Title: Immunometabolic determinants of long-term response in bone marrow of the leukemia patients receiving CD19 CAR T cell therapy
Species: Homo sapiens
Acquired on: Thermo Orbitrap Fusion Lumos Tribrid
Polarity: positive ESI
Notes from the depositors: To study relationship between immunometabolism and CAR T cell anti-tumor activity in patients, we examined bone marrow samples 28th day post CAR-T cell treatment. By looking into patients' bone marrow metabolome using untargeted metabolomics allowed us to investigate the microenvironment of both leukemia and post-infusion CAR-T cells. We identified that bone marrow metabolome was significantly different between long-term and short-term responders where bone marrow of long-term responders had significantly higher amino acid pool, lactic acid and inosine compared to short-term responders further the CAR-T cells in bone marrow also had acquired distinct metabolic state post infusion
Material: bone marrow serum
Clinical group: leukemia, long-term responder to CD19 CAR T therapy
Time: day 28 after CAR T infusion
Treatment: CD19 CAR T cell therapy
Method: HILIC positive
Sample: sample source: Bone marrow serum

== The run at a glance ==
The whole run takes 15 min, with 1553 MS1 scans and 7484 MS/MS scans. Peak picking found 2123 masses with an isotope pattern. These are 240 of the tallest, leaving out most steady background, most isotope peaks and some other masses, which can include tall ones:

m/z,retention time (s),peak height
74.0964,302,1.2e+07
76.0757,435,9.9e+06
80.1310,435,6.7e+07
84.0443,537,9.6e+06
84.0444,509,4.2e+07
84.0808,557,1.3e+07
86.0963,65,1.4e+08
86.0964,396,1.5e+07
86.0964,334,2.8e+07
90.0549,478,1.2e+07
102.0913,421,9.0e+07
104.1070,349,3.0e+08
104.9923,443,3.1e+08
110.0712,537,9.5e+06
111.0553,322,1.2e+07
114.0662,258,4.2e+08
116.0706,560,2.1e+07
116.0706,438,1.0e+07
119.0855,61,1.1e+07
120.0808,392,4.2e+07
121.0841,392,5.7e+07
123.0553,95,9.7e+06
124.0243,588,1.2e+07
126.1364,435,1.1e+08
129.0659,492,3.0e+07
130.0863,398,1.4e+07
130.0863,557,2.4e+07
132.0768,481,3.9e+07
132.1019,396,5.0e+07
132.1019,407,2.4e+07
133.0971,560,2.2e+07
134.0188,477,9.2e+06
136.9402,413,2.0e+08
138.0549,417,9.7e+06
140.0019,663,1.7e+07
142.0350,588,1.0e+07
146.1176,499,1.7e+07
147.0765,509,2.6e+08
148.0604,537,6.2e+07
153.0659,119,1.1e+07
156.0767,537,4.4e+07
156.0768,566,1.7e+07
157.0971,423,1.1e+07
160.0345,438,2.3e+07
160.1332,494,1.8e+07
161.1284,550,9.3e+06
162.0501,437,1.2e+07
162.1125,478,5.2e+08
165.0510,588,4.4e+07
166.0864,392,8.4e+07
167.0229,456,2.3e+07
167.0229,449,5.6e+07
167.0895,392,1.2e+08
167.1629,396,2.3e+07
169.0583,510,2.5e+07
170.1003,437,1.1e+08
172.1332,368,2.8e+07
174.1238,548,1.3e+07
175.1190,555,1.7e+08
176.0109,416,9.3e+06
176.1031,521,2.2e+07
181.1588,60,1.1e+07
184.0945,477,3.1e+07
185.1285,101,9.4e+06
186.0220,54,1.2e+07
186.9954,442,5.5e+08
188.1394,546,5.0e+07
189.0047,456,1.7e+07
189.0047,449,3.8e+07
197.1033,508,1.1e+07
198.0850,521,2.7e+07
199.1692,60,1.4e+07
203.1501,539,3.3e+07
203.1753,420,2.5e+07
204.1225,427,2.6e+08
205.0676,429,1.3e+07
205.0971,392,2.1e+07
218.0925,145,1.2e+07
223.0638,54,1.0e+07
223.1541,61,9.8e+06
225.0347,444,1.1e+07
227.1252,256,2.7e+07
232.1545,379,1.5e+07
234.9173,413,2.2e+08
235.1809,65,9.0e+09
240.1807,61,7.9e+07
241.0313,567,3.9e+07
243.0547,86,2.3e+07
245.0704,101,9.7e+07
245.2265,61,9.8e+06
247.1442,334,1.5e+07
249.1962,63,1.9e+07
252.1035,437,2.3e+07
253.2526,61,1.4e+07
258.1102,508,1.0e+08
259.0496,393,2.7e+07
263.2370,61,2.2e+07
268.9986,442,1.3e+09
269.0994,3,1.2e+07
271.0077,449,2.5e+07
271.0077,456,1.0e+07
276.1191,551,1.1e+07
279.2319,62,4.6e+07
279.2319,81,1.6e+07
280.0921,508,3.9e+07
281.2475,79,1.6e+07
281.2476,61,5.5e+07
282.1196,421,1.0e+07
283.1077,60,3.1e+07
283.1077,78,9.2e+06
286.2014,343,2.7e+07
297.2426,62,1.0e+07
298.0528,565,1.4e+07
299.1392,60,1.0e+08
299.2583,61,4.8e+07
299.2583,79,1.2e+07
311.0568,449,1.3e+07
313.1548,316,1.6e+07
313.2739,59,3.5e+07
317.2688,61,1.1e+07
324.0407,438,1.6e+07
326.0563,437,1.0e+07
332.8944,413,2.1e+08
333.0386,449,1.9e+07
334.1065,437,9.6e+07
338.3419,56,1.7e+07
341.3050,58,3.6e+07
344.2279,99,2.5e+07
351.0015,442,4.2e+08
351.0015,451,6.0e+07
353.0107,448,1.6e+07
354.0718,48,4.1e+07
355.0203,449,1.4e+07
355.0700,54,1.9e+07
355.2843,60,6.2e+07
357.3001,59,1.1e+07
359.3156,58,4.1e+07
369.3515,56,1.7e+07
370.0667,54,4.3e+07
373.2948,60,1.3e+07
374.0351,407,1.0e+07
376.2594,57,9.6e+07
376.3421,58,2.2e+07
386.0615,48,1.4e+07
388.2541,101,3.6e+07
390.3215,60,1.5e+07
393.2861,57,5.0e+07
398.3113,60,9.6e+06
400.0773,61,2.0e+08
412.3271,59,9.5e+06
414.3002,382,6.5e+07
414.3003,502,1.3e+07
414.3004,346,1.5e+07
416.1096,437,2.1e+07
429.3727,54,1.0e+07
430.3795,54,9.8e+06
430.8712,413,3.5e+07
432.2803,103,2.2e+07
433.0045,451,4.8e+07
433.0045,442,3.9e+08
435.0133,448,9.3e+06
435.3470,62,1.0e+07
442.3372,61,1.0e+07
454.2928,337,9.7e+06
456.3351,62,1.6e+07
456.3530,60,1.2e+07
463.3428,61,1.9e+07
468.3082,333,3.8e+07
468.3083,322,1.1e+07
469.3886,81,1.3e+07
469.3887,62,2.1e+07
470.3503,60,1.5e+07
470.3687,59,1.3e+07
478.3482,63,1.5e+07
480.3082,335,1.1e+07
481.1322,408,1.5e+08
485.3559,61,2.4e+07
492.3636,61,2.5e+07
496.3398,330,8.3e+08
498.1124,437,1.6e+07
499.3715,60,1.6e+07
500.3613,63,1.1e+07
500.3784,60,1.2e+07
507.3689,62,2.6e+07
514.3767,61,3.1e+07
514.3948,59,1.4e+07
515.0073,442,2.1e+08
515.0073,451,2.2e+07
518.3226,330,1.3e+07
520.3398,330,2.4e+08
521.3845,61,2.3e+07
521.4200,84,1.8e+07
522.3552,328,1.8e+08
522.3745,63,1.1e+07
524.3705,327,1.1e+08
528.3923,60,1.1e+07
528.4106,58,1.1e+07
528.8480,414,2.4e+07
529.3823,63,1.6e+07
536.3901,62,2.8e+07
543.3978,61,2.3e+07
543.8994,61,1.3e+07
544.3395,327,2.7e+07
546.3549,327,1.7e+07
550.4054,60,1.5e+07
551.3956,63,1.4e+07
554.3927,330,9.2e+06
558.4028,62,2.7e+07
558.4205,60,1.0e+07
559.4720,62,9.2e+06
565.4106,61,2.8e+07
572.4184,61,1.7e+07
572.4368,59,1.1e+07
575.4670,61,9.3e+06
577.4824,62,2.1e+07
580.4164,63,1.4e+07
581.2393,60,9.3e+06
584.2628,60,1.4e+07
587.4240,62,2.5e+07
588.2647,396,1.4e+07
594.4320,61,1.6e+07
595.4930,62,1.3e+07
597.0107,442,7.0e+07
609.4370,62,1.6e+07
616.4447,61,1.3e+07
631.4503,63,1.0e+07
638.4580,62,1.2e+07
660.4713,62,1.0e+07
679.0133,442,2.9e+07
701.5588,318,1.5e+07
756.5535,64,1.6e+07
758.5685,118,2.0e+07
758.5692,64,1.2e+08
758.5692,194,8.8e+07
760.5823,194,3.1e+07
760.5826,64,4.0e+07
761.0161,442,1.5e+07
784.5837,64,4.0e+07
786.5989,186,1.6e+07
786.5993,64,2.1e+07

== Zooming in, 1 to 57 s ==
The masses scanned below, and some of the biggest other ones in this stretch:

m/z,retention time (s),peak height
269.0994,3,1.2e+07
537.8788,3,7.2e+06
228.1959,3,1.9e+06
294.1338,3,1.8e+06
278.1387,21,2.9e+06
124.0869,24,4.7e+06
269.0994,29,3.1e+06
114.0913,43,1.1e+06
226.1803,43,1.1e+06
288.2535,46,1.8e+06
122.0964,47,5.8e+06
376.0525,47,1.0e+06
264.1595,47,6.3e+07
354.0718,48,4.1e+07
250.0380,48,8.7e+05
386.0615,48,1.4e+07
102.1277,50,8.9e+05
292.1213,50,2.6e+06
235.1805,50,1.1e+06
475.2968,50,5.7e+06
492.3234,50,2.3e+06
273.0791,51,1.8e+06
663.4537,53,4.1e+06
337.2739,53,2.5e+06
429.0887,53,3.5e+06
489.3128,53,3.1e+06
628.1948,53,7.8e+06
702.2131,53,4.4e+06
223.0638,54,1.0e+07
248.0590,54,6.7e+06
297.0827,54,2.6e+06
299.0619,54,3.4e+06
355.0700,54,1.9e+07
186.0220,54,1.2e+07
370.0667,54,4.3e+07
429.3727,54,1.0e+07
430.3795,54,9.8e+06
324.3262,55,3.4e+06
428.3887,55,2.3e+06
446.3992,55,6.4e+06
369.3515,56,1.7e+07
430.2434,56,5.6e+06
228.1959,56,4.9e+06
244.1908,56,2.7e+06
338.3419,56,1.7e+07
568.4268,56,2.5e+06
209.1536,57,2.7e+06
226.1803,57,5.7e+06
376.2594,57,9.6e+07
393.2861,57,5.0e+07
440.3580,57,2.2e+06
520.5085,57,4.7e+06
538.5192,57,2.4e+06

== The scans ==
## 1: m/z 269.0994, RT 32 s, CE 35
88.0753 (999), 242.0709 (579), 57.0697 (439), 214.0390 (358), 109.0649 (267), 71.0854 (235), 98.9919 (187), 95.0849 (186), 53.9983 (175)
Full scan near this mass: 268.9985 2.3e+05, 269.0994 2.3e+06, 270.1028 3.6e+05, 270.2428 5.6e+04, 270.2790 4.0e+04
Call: Composition C17H17OS+; not identified further. This scan alone may not settle the call. Much of the strong signal is not assigned to this ion.

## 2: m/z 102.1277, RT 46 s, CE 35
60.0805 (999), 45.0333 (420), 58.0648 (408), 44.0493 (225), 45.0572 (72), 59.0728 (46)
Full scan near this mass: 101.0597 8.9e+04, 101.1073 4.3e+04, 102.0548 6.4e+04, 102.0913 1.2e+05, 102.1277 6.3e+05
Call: Composition C6H16N+; not identified further. (p = 1.00). Class: Organonitrogen compounds.
Peak assignments: 44.0493 C2H6N+ (C4H10 lost); 58.0648 C3H8N+ (C3H8 lost); 60.0805 C3H10N+ (C3H6 lost)

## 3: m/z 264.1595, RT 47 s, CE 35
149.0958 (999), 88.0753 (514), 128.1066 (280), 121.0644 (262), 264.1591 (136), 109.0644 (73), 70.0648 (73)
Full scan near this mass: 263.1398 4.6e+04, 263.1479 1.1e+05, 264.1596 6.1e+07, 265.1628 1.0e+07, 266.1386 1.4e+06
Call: Composition C15H22NO3+; not identified further. (p = 1.00). Class: Organooxygen compounds.
Peak assignments: 70.0648 C4H8N+ (C11H14O3 lost); 88.0753 C4H10NO+ (C11H12O2 lost); 109.0644 C7H9O+ (C8H13NO2 lost); 121.0644 C8H9O+ (C7H13NO2 lost); 128.1066 C7H14NO+ (C8H8O2 lost); 149.0958 C10H13O+ (C5H9NO2 lost); 264.1591 C15H22NO3+ precursor

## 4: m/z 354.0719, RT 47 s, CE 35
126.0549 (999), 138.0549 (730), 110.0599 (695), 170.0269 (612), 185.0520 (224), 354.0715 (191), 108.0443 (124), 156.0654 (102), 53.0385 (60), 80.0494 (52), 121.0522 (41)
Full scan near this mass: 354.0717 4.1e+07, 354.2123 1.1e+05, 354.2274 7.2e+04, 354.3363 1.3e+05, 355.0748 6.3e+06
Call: Formula C15H13F2N3O3S, ion [M+H]+. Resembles 4'-O-Demethyl pantoprazole sulfide (c1(CSc2nc3ccc(OC(F)F)cc3[nH]2)[nH]ccc(=O)c1OC) but not peak for peak; possibly an isomer.
Peak assignments: 53.0385 C4H5+; 185.0520 C8H7F2N2O+ (C7H7NO2S lost); 354.0715 C15H14F2N3O3S+ precursor

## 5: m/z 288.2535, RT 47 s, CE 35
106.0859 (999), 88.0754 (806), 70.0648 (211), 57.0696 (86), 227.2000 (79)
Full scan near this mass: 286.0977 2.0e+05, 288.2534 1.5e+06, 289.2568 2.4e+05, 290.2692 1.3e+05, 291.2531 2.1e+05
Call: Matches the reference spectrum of Lauryl diethanolamide. Formula C16H33NO3, ion [M+H]+, structure C(CCCC)CCCCCCC(=O)N(CCO)CCO. Branching and double-bond position are not determined by this spectrum. (Lipids and lipid-like molecules / Fatty Acyls).
Peak assignments: 57.0696 C4H9+; 70.0648 C4H8N+; 88.0754 C4H10NO+; 106.0859 C4H12NO2+ (C12H22O lost); 227.2000 C14H27O2+ (C2H7NO lost)

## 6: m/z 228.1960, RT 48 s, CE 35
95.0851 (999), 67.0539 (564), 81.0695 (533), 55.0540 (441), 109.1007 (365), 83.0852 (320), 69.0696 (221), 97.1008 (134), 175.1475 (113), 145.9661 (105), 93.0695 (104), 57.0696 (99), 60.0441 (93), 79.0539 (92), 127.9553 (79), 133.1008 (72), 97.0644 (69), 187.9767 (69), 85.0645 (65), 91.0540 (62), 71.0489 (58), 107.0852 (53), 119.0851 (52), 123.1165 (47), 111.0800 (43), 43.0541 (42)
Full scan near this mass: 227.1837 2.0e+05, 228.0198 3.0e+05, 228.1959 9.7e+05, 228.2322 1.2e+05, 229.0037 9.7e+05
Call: Composition C13H26NO2+; not identified further. (p = 1.00).
Peak assignments: 43.0541 C3H7+ (C10H19NO2 lost); 55.0540 C4H7+ (C9H19NO2 lost); 57.0696 C4H9+ (C9H17NO2 lost); 60.0441 C2H6NO+ (C11H20O lost); 67.0539 C5H7+ (C8H19NO2 lost); 69.0696 C5H9+ (C8H17NO2 lost); 71.0489 C4H7O+ (C9H19NO lost); 79.0539 C6H7+; 81.0695 C6H9+ (C7H17NO2 lost); 83.0852 C6H11+ (C7H15NO2 lost); 85.0645 C5H9O+ (C8H17NO lost); 91.0540 C7H7+; 93.0695 C7H9+; 95.0851 C7H11+ (C6H15NO2 lost); 97.0644 C6H9O+ (C7H17NO lost); 97.1008 C7H13+ (C6H13NO2 lost); 107.0852 C8H11+; 109.1007 C8H13+ (C5H13NO2 lost); 111.0800 C7H11O+ (C6H15NO lost); 119.0851 C9H11+; 123.1165 C9H15+ (C4H11NO2 lost); 133.1008 C10H13+; 175.1475 C13H19+ (2 H2O + NH3 lost)

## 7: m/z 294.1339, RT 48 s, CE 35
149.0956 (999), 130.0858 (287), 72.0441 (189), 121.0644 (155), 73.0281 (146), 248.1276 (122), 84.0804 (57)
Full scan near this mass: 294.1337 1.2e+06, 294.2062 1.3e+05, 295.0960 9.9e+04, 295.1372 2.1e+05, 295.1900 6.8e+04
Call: C15H20NO5+; most likely C15H19NO5 as [M+H]+. No structure assigned. (p = 0.97).
Peak assignments: 72.0441 C3H6NO+; 73.0281 C3H5O2+; 84.0804 C5H10N+; 121.0644 C8H9O+ (C7H11NO4 lost); 130.0858 C6H12NO2+ (C9H8O3 lost); 149.0956 C10H13O+ (C5H7NO4 lost); 248.1276 C14H18NO3+ (CH2O2 lost)

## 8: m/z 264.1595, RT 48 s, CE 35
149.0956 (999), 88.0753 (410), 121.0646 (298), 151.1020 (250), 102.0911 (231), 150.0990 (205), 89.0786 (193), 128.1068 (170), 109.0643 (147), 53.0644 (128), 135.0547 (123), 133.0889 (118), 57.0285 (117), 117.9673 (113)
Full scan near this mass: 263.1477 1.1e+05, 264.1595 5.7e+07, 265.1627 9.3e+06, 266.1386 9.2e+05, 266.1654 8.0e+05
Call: C15H22NO3+; most likely C15H21NO3 as [M+H]+. No structure assigned. (p = 0.96).
Peak assignments: 88.0753 C4H10NO+ (C11H12O2 lost); 102.0911 C5H12NO+ (C10H10O2 lost); 109.0643 C7H9O+ (C8H13NO2 lost); 121.0646 C8H9O+ (C7H13NO2 lost); 128.1068 C7H14NO+ (C8H8O2 lost); 149.0956 C10H13O+ (C5H9NO2 lost)
Ranked candidates for C15H21NO3 [M+H]+: 2-(4-methoxyphenyl)-2-methyl-1-morpholin-4-ylpropan-1-one, COc1ccc(C(C)(C)C(=O)N2CCOCC2)cc1: 6%; 1-(4-methoxyphenyl)-2-methyl-2-morpholin-4-ylpropan-1-one, COc1ccc(C(=O)C(C)(C)N2CCOCC2)cc1: 4%; 2-(2-methoxyphenyl)-2-methyl-1-morpholin-4-ylpropan-1-one, COc1ccccc1C(C)(C)C(=O)N1CCOCC1: 3%; not listed: 87%

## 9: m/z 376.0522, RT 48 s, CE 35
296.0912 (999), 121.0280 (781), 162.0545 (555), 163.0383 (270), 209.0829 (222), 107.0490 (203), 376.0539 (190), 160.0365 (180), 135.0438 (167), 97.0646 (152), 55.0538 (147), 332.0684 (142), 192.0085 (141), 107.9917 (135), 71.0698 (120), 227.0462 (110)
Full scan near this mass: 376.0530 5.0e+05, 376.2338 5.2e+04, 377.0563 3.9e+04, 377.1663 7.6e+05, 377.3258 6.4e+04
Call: Comes out with scan 4, and the two masses fit one molecule, C15H13F2N3O3S, as [M+H]+ there and [M+Na]+ here. Without that clue: By mass alone: 107.0490 C7H7O+, 97.0646 C6H9O+, 55.0538 C4H7+.

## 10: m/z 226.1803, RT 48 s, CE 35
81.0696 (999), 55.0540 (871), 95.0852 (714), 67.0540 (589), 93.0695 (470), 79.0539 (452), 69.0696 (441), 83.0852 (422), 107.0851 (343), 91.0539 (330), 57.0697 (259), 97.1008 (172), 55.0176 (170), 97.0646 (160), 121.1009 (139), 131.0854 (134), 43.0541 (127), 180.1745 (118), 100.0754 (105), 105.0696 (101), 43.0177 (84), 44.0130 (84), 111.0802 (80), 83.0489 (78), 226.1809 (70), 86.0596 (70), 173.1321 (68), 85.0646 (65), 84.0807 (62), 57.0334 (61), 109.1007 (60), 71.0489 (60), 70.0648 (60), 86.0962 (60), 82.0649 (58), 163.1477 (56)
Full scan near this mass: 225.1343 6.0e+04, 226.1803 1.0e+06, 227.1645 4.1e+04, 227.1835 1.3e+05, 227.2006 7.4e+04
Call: Composition C13H24NO2+; not identified further. (p = 1.00).
Peak assignments: 43.0177 C2H3O+ (C11H21NO lost); 43.0541 C3H7+ (C10H17NO2 lost); 44.0130 CH2NO+ (C12H22O lost); 55.0176 C3H3O+ (C10H21NO lost); 55.0540 C4H7+ (C9H17NO2 lost); 57.0334 C3H5O+ (C10H19NO lost); 57.0697 C4H9+ (C9H15NO2 lost); 67.0540 C5H7+ (C8H17NO2 lost); 69.0696 C5H9+ (C8H15NO2 lost); 70.0648 C4H8N+ (C9H16O2 lost); 71.0489 C4H7O+ (C9H17NO lost); 79.0539 C6H7+ (C7H17NO2 lost); 81.0696 C6H9+ (C7H15NO2 lost); 82.0649 C5H8N+ (C8H16O2 lost); 83.0489 C5H7O+ (C8H17NO lost); 83.0852 C6H11+ (C7H13NO2 lost); 84.0807 C5H10N+ (C8H14O2 lost); 85.0646 C5H9O+ (C8H15NO lost); 86.0596 C4H8NO+ (C9H16O lost); 86.0962 C5H12N+ (C8H12O2 lost); 91.0539 C7H7+; 93.0695 C7H9+ (C6H15NO2 lost); 95.0852 C7H11+ (C6H13NO2 lost); 97.0646 C6H9O+ (C7H15NO lost); 97.1008 C7H13+ (C6H11NO2 lost); 100.0754 C5H10NO+ (C8H14O lost); 105.0696 C8H9+; 107.0851 C8H11+ (C5H13NO2 lost); 109.1007 C8H13+ (C5H11NO2 lost); 111.0802 C7H11O+ (C6H13NO lost); 121.1009 C9H13+ (C4H11NO2 lost); 131.0854 C10H11+; 163.1477 C12H19+ (CH5NO2 lost); 173.1321 C13H17+ (2 H2O + NH3 lost); 180.1745 C12H22N+ (CH2O2 lost); 226.1809 C13H24NO2+ precursor

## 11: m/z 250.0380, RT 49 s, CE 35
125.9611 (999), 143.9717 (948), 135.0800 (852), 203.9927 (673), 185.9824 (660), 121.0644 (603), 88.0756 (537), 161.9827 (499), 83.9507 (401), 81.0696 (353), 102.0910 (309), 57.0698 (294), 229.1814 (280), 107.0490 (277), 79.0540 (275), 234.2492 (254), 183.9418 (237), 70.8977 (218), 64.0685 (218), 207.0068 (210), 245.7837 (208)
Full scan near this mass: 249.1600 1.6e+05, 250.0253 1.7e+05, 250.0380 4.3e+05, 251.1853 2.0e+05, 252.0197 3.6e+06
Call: By mass alone: 121.0644 C8H9O+, 107.0490 C7H7O+, 88.0756 C4H10NO+, 81.0696 C6H9+, 79.0540 C6H7+, 57.0698 C4H9+.

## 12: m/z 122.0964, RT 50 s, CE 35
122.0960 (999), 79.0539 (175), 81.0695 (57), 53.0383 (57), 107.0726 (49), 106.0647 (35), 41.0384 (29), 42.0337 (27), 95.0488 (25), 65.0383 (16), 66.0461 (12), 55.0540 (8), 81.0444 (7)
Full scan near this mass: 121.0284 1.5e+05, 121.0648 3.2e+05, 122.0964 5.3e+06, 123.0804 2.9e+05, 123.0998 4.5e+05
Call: Composition C8H12N+; not identified further. (p = 1.00). Class: Pyridines and derivatives.
Peak assignments: 41.0384 C3H5+ (C5H7N lost); 42.0337 C2H4N+ (C6H8 lost); 53.0383 C4H5+ (C4H7N lost); 55.0540 C4H7+ (C4H5N lost); 65.0383 C5H5+ (C3H7N lost); 79.0539 C6H7+ (C2H5N lost); 81.0695 C6H9+ (C2H3N lost); 106.0647 C7H8N+ (CH4 lost); 107.0726 C7H9N+•; 122.0960 C8H12N+ precursor

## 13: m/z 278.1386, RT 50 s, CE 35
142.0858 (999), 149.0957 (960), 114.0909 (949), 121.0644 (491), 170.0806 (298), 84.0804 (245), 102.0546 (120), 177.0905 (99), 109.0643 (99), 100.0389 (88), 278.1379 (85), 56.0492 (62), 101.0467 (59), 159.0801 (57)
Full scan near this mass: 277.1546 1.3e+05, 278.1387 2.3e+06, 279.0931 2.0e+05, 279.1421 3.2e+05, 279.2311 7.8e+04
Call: Composition C15H20NO4+; not identified further. (p = 0.99). Class: Carboxylic acids and derivatives.
Peak assignments: 56.0492 C3H6N+; 84.0804 C5H10N+ (C10H10O4 lost); 100.0389 C4H6NO2+ (C11H14O2 lost); 102.0546 C4H8NO2+ (C11H12O2 lost); 109.0643 C7H9O+ (C8H11NO3 lost); 114.0909 C6H12NO+ (C9H8O3 lost); 121.0644 C8H9O+ (C7H11NO3 lost); 142.0858 C7H12NO2+ (C8H8O2 lost); 149.0957 C10H13O+ (C5H7NO3 lost); 159.0801 C11H11O+ (C4H9NO3 lost); 170.0806 C8H12NO3+ (C7H8O lost); 177.0905 C11H13O2+ (C4H7NO2 lost); 278.1379 C15H20NO4+ precursor

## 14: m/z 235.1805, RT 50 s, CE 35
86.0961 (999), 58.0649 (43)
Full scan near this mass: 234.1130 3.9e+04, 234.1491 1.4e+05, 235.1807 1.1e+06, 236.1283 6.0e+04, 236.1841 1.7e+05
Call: C14H23N2O+; most likely C14H22N2O as [M+H]+. No structure assigned. (p = 0.99).
Peak assignments: 58.0649 C3H8N+ (C11H15NO lost); 86.0961 C5H12N+ (C9H11NO lost)

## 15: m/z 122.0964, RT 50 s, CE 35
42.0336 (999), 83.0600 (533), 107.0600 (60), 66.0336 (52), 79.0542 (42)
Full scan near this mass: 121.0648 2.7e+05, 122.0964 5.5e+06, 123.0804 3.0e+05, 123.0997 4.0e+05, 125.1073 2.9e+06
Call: C8H12N+; most likely C8H11N as [M+H]+. No structure assigned. (p = 0.94).
Peak assignments: 42.0336 C2H4N+ (C6H8 lost); 66.0336 C4H4N+ (C4H8 lost); 79.0542 C6H7+ (C2H5N lost)
Ranked candidates for C8H11N [M+H]+: Phenethylamine, NCCc1ccccc1: 9%; 2,6-Xylidine, Cc1cccc(C)c1N: 4%; not listed: 87%

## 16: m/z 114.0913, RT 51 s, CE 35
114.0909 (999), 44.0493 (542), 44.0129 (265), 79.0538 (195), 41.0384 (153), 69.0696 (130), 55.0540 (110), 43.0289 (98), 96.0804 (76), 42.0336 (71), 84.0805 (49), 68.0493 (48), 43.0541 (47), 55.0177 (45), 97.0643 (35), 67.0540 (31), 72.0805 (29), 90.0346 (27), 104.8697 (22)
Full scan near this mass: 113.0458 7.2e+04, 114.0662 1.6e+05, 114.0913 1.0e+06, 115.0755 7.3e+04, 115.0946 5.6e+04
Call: Composition C6H12NO+; not identified further. (p = 1.00). Class: Lactams.
Peak assignments: 41.0384 C3H5+ (C3H7NO lost); 42.0336 C2H4N+ (C4H8O lost); 43.0541 C3H7+ (C3H5NO lost); 44.0129 CH2NO+ (C5H10 lost); 44.0493 C2H6N+ (C4H6O lost); 55.0177 C3H3O+ (C3H9N lost); 55.0540 C4H7+ (C2H5NO lost); 67.0540 C5H7+ (CH5NO lost); 68.0493 C4H6N+ (C2H6O lost); 69.0696 C5H9+ (CH3NO lost); 72.0805 C4H10N+ (C2H2O lost); 79.0538 C6H7+ (H2O + NH3 lost); 84.0805 C5H10N+ (CH2O lost); 96.0804 C6H10N+ (H2O lost); 97.0643 C6H9O+ (NH3 lost); 114.0909 C6H12NO+ precursor

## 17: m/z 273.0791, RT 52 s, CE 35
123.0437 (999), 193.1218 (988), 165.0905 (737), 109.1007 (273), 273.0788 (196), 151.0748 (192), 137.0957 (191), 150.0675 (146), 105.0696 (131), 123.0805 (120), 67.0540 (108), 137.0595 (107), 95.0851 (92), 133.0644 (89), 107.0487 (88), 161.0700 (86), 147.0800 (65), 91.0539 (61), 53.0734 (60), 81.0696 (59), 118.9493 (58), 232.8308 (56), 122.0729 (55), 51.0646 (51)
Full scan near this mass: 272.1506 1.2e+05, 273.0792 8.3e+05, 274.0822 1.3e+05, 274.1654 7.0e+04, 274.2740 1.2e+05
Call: Losses from the precursor: SO3 to 193.1218. Ranked ion formulas (unconfirmed): C12H17O5S+ 0.78. If right, neutral C12H16O5S, [M+H]+. Under C12H17O5S+: assigned product ions: 193.1218 C12H17O2+, 165.0905 C10H13O2+, 151.0748 C9H11O2+, 147.0800 C10H11O+, 137.0957 C9H13O+, 137.0595 C8H9O2+, 133.0644 C9H9O+, 123.0805 C8H11O+, 123.0437 C7H7O2+, 109.1007 C8H13+, 107.0487 C7H7O+, 105.0696 C8H9+, 95.0851 C7H11+, 91.0539 C7H7+, 81.0696 C6H9+, 67.0540 C5H7+.

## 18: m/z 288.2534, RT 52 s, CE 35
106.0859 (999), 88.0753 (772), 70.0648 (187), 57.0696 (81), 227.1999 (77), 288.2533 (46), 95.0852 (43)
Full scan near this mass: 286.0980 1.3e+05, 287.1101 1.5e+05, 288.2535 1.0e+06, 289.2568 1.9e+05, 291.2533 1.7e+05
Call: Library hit: Lauryl diethanolamide; C16H33NO3; [M+H]+; CCCCCCCCCCCC(=O)N(CCO)CCO. Branching and double-bond position are not determined by this spectrum. (Lipids and lipid-like molecules > Fatty Acyls).
Peak assignments: 57.0696 C4H9+; 70.0648 C4H8N+; 88.0753 C4H10NO+; 95.0852 C7H11+; 106.0859 C4H12NO2+ (C12H22O lost); 227.1999 C14H27O2+ (C2H7NO lost); 288.2533 C16H34NO3+ precursor

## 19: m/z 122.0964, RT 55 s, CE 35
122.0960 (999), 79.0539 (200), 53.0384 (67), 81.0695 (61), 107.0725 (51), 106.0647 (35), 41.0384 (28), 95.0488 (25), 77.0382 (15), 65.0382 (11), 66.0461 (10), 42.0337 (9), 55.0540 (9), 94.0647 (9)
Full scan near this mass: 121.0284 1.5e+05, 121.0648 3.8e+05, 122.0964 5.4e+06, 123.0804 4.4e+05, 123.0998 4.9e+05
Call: Composition C8H12N+; not identified further. (p = 1.00). Class: Pyridines and derivatives.
Peak assignments: 41.0384 C3H5+ (C5H7N lost); 42.0337 C2H4N+ (C6H8 lost); 53.0384 C4H5+ (C4H7N lost); 55.0540 C4H7+ (C4H5N lost); 65.0382 C5H5+ (C3H7N lost); 77.0382 C6H5+ (C2H7N lost); 79.0539 C6H7+ (C2H5N lost); 81.0695 C6H9+ (C2H3N lost); 94.0647 C6H8N+ (C2H4 lost); 106.0647 C7H8N+ (CH4 lost); 107.0725 C7H9N+•; 122.0960 C8H12N+ precursor

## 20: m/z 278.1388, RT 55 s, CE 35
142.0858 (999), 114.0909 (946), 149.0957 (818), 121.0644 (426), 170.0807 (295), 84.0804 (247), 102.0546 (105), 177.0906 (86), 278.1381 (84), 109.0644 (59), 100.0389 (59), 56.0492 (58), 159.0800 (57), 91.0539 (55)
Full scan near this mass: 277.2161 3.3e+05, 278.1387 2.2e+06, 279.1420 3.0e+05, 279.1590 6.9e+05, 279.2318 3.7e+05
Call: Composition C15H20NO4+; not identified further. (p = 0.99). Class: Carboxylic acids and derivatives.
Peak assignments: 56.0492 C3H6N+; 84.0804 C5H10N+ (C10H10O4 lost); 91.0539 C7H7+ (C8H13NO4 lost); 100.0389 C4H6NO2+ (C11H14O2 lost); 102.0546 C4H8NO2+ (C11H12O2 lost); 109.0644 C7H9O+ (C8H11NO3 lost); 114.0909 C6H12NO+ (C9H8O3 lost); 121.0644 C8H9O+ (C7H11NO3 lost); 142.0858 C7H12NO2+ (C8H8O2 lost); 149.0957 C10H13O+ (C5H7NO3 lost); 159.0800 C11H11O+ (C4H9NO3 lost); 170.0807 C8H12NO3+ (C7H8O lost); 177.0906 C11H13O2+ (C4H7NO2 lost); 278.1381 C15H20NO4+ precursor

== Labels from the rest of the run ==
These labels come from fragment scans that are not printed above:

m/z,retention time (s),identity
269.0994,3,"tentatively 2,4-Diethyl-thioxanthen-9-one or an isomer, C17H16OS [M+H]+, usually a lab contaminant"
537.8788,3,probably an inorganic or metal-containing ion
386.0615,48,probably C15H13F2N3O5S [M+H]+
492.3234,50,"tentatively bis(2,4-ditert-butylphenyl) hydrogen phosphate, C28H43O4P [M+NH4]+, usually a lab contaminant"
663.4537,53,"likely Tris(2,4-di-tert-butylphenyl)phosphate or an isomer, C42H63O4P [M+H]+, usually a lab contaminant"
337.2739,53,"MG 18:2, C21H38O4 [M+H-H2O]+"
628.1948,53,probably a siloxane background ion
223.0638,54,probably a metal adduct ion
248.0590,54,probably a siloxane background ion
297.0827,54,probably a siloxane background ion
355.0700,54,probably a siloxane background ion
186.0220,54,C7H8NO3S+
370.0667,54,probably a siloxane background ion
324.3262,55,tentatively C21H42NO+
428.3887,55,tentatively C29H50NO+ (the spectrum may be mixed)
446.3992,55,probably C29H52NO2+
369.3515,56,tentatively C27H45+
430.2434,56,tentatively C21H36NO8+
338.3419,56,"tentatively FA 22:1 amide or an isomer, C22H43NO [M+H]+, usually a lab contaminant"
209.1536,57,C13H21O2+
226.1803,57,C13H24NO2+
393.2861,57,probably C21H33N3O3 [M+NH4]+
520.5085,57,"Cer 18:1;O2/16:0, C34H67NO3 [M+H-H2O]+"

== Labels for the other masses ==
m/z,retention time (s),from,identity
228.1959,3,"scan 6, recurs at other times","C13H26NO2+ (perhaps background, or a peak's tail)"
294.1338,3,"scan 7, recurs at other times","probably C15H19NO5 [M+H]+ (perhaps background, or a peak's tail)"
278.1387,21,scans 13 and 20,C15H20NO4+
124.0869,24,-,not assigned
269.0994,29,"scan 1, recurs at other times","probably C17H17OS+ (the spectrum may be mixed) (perhaps background, or a peak's tail)"
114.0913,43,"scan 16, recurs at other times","C6H12NO+ (perhaps background, or a peak's tail)"
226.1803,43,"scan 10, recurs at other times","C13H24NO2+ (perhaps background, or a peak's tail)"
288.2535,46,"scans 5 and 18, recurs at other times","putatively Lauryl diethanolamide or an isomer, C16H33NO3 [M+H]+, usually a lab contaminant (perhaps background, or a peak's tail)"
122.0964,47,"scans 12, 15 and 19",probably C8H11N [M+H]+
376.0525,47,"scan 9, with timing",probably [M+Na]+ of the molecule that gives 354.0718 (tentatively 4'-O-Demethyl pantoprazole sulfide or an isomer)
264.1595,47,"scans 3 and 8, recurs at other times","probably C15H21NO3 [M+H]+ (perhaps background, or a peak's tail)"
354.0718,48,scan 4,"tentatively 4'-O-Demethyl pantoprazole sulfide or an isomer, C15H13F2N3O3S [M+H]+"
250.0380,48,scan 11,not assigned
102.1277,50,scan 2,C6H16N+
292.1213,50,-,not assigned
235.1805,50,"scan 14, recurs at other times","probably C14H22N2O [M+H]+ (perhaps background, or a peak's tail)"
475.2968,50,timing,"probably [M+H]+ of the molecule that gives 492.3234 (C28H43O4P), usually a lab contaminant"
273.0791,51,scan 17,not assigned
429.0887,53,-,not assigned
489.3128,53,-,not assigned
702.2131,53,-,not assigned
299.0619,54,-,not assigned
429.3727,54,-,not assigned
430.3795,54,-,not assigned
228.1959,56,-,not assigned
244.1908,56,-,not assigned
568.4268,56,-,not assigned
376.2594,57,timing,probably [M+H]+ of the molecule that gives 393.2861 (C21H33N3O3)
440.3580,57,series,"probably a PEG-type polymer or detergent, in a series with steps of C2H4O"
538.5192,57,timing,probably [M+H]+ of the molecule that gives 520.5085 (Cer 18:1;O2/16:0)

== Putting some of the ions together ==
- At 48 s, 2 masses probably come from one molecule, tentatively 4'-O-Demethyl pantoprazole sulfide or an isomer (C15H13F2N3O3S): 354.0718 [M+H]+ and 376.0525 [M+Na]+.
- At 50 s, 2 masses probably come from one molecule, tentatively bis(2,4-ditert-butylphenyl) hydrogen phosphate (C28H43O4P), usually a lab contaminant: 492.3234 [M+NH4]+ and 475.2968 [M+H]+.
- At 57 s, 2 masses probably come from one molecule, Cer 18:1;O2/16:0 (C34H67NO3): 520.5085 [M+H-H2O]+ and 538.5192 [M+H]+.
- At 57 s, 2 masses probably come from one molecule, C21H33N3O3: 393.2861 [M+NH4]+ and 376.2594 [M+H]+.